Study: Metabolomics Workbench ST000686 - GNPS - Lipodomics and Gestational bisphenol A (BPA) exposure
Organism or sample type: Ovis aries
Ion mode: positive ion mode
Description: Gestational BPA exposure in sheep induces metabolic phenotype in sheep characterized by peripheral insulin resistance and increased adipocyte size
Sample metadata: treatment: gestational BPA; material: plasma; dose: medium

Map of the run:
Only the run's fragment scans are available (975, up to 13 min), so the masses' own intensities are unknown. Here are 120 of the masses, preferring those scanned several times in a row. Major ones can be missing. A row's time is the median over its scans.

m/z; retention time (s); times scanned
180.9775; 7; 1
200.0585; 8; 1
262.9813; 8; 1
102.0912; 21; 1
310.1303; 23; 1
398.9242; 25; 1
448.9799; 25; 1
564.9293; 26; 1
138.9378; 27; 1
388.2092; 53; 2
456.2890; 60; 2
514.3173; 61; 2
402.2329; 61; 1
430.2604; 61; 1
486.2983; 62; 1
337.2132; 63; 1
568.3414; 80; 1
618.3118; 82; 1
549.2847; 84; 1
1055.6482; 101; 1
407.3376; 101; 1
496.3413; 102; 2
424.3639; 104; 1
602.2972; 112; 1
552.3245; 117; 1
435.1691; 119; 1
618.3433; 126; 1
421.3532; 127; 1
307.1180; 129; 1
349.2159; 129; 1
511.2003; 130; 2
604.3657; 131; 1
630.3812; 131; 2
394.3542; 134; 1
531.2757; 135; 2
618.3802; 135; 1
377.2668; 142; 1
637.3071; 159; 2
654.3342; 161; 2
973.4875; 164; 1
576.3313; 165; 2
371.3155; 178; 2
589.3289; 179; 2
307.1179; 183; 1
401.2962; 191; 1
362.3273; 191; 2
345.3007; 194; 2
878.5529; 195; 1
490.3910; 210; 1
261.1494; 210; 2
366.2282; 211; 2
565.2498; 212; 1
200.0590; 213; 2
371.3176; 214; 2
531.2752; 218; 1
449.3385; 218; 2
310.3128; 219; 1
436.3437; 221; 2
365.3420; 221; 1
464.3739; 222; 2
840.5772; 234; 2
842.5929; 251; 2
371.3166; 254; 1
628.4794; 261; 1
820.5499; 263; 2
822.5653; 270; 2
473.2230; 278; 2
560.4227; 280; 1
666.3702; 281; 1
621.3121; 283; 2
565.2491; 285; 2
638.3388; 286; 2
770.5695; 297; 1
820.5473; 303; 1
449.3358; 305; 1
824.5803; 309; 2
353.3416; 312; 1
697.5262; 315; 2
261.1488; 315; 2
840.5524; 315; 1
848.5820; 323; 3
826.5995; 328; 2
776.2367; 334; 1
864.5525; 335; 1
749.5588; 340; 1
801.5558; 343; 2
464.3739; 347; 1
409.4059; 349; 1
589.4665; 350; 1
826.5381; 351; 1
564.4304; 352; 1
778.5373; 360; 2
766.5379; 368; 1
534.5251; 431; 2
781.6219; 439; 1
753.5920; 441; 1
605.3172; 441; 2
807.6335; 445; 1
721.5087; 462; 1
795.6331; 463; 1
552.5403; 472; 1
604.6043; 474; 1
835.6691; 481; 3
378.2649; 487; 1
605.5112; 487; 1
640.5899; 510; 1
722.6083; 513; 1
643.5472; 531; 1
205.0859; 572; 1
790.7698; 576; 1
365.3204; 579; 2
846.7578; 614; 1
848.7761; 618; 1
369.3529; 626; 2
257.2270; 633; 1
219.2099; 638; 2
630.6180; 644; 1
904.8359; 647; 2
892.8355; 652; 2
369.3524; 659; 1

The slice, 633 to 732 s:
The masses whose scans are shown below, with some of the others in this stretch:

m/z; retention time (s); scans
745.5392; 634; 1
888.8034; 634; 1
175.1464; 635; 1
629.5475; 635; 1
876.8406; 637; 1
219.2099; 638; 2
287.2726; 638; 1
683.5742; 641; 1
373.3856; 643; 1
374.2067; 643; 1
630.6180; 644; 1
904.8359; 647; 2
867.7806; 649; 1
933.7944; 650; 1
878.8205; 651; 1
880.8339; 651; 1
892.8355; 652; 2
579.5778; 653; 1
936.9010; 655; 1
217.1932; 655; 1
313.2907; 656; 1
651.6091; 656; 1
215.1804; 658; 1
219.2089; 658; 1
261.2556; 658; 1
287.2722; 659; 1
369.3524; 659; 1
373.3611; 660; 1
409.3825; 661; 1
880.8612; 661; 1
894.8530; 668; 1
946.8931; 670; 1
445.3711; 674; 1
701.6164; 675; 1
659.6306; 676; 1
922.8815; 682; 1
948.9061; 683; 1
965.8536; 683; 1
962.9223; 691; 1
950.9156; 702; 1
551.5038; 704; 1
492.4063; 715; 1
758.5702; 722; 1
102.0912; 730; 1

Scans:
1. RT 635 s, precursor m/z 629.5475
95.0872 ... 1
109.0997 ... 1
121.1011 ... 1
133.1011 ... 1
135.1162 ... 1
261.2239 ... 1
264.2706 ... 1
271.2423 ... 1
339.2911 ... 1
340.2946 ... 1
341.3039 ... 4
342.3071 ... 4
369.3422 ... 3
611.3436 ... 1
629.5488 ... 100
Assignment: Fragments with one fitting formula: 133.1011 C10H13+, 121.1011 C9H13+.

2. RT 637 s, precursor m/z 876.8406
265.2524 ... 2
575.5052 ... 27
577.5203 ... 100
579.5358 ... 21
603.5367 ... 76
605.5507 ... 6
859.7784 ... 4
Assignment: C56H110NO5+; most likely C56H106O5 as [M+NH4]+. No structure assigned. (p = 0.89). Class: Glycerolipids.
Peak assignments: 577.5203: C37H69O4+; 579.5358: C37H71O4+; 605.5507: C39H73O4+

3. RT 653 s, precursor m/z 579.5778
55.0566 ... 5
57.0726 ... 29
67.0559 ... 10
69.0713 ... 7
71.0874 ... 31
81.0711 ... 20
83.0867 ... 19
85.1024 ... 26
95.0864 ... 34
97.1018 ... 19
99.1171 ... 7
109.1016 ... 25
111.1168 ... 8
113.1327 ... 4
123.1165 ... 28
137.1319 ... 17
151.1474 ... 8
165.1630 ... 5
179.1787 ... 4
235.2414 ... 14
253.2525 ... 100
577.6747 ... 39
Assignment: Fragments with one fitting formula: 123.1165 C9H15+, 111.1168 C8H15+, 109.1016 C8H13+, 99.1171 C7H15+, 97.1018 C7H13+, 95.0864 C7H11+, 85.1024 C6H13+, 83.0867 C6H11+, 81.0711 C6H9+.

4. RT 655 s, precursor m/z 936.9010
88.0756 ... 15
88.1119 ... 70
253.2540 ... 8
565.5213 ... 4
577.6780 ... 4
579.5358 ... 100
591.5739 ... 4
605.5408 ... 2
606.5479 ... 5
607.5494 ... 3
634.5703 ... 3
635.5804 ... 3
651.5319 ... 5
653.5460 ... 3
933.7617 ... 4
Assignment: Ion formula C59H118NO6+; adduct and structure open. (p = 1.00).
Peak assignments: 253.2540: C17H33O+; 579.5358: C37H71O4+; 591.5739: C39H75O3+

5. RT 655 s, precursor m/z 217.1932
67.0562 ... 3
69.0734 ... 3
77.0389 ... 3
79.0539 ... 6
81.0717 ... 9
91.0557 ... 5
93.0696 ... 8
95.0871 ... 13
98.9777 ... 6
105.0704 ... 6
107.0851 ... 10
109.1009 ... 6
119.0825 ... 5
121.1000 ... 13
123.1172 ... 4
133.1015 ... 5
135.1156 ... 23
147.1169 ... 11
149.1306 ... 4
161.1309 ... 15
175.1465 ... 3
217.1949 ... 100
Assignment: Ion formula C16H25+; adduct and structure open. (p = 0.92).
Peak assignments: 77.0389: C6H5+; 79.0539: C6H7+; 93.0696: C7H9+; 105.0704: C8H9+; 107.0851: C8H11+; 109.1009: C8H13+; 121.1000: C9H13+ loss of C7H12; 123.1172: C9H15+ loss of C7H10; 133.1015: C10H13+ loss of C6H12; 135.1156: C10H15+ loss of C6H10; 147.1169: C11H15+ loss of C5H10; 161.1309: C12H17+ loss of C4H8; 175.1465: C13H19+ loss of C3H6; 217.1949: precursor

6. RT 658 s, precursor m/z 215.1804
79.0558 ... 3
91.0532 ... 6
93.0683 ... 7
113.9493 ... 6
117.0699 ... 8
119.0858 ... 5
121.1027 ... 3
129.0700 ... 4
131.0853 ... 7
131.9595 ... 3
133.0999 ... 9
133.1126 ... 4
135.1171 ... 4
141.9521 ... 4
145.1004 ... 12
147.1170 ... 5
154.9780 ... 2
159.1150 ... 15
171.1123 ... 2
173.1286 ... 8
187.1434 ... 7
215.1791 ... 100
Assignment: Ion formula C16H23+; adduct and structure open. (p = 1.00).
Peak assignments: 91.0532: C7H7+; 93.0683: C7H9+; 117.0699: C9H9+ loss of C7H14; 119.0858: C9H11+ loss of C7H12; 129.0700: C10H9+ loss of C6H14; 131.0853: C10H11+ loss of C6H12; 133.0999: C10H13+ loss of C6H10; 135.1171: C10H15+ loss of C6H8; 145.1004: C11H13+ loss of C5H10; 147.1170: C11H15+ loss of C5H8; 159.1150: C12H15+ loss of C4H8; 215.1791: precursor

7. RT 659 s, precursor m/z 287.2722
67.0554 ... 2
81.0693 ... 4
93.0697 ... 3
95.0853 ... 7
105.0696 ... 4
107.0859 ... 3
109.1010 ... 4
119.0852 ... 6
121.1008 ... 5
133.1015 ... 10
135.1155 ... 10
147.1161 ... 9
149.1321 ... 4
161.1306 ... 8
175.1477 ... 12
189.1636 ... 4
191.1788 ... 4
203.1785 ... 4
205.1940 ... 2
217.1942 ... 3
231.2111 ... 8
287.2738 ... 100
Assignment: Ion formula C21H35+; adduct and structure open. (p = 0.95).
Peak assignments: 67.0554: C5H7+; 81.0693: C6H9+; 93.0697: C7H9+; 95.0853: C7H11+; 105.0696: C8H9+; 107.0859: C8H11+; 109.1010: C8H13+; 119.0852: C9H11+; 121.1008: C9H13+; 133.1015: C10H13+; 135.1155: C10H15+; 147.1161: C11H15+; 149.1321: C11H17+; 175.1477: C13H19+; 189.1636: C14H21+ loss of C7H14; 191.1788: C14H23+ loss of C7H12; 203.1785: C15H23+ loss of C6H12; 205.1940: C15H25+ loss of C6H10; 217.1942: C16H25+ loss of C5H10; 231.2111: C17H27+ loss of C4H8; 287.2738: precursor

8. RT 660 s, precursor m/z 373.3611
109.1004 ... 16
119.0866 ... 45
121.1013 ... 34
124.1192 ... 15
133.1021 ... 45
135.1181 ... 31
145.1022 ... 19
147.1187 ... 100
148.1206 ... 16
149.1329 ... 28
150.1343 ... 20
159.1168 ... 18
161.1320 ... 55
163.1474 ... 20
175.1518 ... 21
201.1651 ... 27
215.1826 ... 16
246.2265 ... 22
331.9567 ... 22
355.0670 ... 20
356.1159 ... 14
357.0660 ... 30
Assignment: Fragments with one fitting formula: 161.1320 C12H17+, 159.1168 C12H15+, 149.1329 C11H17+, 121.1013 C9H13+.

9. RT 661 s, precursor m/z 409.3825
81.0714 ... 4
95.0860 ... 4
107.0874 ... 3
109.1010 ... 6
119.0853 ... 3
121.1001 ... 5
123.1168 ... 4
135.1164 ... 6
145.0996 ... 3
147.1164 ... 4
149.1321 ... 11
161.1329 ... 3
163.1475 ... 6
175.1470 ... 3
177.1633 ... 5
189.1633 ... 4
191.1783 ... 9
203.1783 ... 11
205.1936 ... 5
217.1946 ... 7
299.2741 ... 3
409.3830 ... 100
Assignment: Ion formula C30H49+; adduct and structure open. (p = 1.00).
Peak assignments: 95.0860: C7H11+; 109.1010: C8H13+; 119.0853: C9H11+; 121.1001: C9H13+; 123.1168: C9H15+; 135.1164: C10H15+; 145.0996: C11H13+; 147.1164: C11H15+; 149.1321: C11H17+; 161.1329: C12H17+; 163.1475: C12H19+; 175.1470: C13H19+; 177.1633: C13H21+; 189.1633: C14H21+; 191.1783: C14H23+; 203.1783: C15H23+; 205.1936: C15H25+; 217.1946: C16H25+; 299.2741: C22H35+; 409.3830: precursor

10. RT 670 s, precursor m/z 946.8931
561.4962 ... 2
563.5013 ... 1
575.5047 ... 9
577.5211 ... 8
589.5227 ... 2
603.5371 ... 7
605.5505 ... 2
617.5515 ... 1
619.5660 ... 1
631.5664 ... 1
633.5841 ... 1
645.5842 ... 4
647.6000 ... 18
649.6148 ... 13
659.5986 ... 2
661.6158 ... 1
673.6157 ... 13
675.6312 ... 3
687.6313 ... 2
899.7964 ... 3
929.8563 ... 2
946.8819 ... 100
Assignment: C60H116NO6+; most likely C60H112O6 as [M+NH4]+. No structure assigned. (p = 0.98). Class: Glycerolipids.
Peak assignments: 563.5013: C36H67O4+; 575.5047: C37H67O4+; 577.5211: C37H69O4+; 589.5227: C38H69O4+; 603.5371: C39H71O4+; 605.5505: C39H73O4+; 617.5515: C40H73O4+; 619.5660: C40H75O4+; 631.5664: C41H75O4+; 633.5841: C41H77O4+; 645.5842: C42H77O4+; 647.6000: C42H79O4+; 649.6148: C42H81O4+; 659.5986: C43H79O4+; 661.6158: C43H81O4+; 673.6157: C44H81O4+; 675.6312: C44H83O4+; 687.6313: C45H83O4+; 929.8563: C60H113O6+ loss of NH3; 946.8819: precursor

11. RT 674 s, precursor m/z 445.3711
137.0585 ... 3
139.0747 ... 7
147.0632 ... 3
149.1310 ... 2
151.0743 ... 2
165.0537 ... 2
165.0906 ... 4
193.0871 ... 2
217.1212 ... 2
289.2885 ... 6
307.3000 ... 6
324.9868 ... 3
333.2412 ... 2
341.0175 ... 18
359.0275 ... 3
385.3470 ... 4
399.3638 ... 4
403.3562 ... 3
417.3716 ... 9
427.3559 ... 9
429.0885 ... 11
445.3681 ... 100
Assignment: Reads as siloxane background ion. (p = 0.95)

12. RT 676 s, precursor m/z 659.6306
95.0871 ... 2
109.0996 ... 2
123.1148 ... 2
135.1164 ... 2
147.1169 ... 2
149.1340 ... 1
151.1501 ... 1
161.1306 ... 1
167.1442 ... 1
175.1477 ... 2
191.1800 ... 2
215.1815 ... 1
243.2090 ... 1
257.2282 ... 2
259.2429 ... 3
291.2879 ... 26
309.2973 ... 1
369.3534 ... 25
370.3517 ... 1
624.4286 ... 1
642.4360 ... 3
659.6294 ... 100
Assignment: Fragments with one fitting formula: 147.1169 C11H15+, 135.1164 C10H15+.

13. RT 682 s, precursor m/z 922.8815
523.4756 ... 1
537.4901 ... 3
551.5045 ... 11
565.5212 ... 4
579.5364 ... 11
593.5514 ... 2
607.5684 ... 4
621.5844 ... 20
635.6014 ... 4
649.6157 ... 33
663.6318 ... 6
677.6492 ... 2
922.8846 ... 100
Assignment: [M+NH4]+ of TG 55:0, C58H112O6 (rule-based lipid annotation).
Peak assignments: 537.4901: C34H65O4+; 551.5045: C35H67O4+; 565.5212: C36H69O4+; 579.5364: C37H71O4+; 593.5514: C38H73O4+; 607.5684: C39H75O4+; 621.5844: C40H77O4+; 635.6014: C41H79O4+; 649.6157: C42H81O4+; 663.6318: C43H83O4+; 922.8846: precursor

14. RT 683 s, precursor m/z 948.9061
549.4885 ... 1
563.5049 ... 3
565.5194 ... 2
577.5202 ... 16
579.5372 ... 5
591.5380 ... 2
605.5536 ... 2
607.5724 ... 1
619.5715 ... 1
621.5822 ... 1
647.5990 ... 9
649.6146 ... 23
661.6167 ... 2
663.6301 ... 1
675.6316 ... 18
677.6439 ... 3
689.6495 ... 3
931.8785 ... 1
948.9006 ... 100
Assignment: C60H118NO6+; most likely C60H114O6 as [M+NH4]+. No structure assigned. (p = 0.99).
Peak assignments: 549.4885: C35H65O4+; 563.5049: C36H67O4+; 565.5194: C36H69O4+; 577.5202: C37H69O4+; 579.5372: C37H71O4+; 591.5380: C38H71O4+; 605.5536: C39H73O4+; 647.5990: C42H79O4+; 649.6146: C42H81O4+; 661.6167: C43H81O4+; 663.6301: C43H83O4+; 675.6316: C44H83O4+; 677.6439: C44H85O4+; 948.9006: precursor

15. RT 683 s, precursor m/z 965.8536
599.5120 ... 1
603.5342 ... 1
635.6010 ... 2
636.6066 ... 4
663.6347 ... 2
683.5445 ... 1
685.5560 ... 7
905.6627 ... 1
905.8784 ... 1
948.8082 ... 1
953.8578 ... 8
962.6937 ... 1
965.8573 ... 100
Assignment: Ion formula C61H114NaO6+; adduct and structure open. This ion alone may not settle the call.

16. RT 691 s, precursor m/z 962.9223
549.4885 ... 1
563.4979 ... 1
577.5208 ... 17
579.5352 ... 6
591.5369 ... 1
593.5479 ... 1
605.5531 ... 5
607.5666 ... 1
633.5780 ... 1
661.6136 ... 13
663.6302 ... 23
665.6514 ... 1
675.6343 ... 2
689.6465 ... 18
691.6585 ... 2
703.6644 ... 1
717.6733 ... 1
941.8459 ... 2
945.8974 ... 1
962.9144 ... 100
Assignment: Ion formula probably C61H120NO6+.
Peak assignments: 549.4885: C35H65O4+; 577.5208: C37H69O4+; 579.5352: C37H71O4+; 591.5369: C38H71O4+; 605.5531: C39H73O4+; 661.6136: C43H81O4+; 663.6302: C43H83O4+; 689.6465: C45H85O4+; 691.6585: C45H87O4+; 962.9144: precursor

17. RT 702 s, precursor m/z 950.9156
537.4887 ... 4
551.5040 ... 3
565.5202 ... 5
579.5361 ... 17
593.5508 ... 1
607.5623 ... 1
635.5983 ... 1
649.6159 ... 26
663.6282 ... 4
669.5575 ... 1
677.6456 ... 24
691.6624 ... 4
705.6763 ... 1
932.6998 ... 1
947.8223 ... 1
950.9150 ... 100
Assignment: Lipid: TG 57:0 (C60H116O6, [M+NH4]+). Only the total of carbons and double bonds is known.
Peak assignments: 537.4887: C34H65O4+; 551.5040: C35H67O4+; 565.5202: C36H69O4+; 579.5361: C37H71O4+; 607.5623: C39H75O4+; 649.6159: C42H81O4+; 663.6282: C43H83O4+; 677.6456: C44H85O4+; 691.6624: C45H87O4+; 705.6763: C46H89O4+; 950.9150: precursor

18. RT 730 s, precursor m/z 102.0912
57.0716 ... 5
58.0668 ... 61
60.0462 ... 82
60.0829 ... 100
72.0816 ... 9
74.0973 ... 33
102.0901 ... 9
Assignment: Ion formula probably C5H12NO+. Some main peaks are unassigned, so the spectrum may be mixed.

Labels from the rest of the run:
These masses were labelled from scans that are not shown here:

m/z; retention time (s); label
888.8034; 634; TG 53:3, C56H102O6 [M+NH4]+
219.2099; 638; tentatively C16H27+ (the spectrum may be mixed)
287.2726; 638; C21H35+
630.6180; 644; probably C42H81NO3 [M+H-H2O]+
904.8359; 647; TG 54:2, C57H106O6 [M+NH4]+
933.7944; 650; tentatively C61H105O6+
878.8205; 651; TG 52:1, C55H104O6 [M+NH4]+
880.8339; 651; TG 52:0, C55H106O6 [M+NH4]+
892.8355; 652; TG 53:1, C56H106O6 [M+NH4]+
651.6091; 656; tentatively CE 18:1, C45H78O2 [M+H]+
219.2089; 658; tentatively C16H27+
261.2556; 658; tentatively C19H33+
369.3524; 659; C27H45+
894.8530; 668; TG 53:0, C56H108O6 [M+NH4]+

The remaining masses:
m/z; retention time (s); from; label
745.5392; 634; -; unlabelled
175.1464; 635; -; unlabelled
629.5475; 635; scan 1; unlabelled
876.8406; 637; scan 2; probably C56H106O5 [M+NH4]+
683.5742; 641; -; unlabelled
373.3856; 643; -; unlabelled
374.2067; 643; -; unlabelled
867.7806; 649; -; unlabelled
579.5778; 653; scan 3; unlabelled
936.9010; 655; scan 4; C59H118NO6+
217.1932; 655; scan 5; C16H25+
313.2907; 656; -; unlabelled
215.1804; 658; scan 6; C16H23+
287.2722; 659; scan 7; C21H35+
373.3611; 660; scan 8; unlabelled
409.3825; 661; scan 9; C30H49+
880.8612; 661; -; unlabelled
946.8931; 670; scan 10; probably C60H112O6 [M+NH4]+
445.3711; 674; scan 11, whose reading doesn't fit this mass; unlabelled
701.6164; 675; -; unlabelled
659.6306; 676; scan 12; unlabelled
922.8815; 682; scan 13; TG 55:0, C58H112O6 [M+NH4]+
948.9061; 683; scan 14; probably C60H114O6 [M+NH4]+
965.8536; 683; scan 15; probably C61H114NaO6+
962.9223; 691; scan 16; tentatively C61H120NO6+
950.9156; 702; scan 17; TG 57:0, C60H116O6 [M+NH4]+
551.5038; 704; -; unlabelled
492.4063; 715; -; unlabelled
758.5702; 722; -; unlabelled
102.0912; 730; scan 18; tentatively C5H12NO+ (the spectrum may be mixed)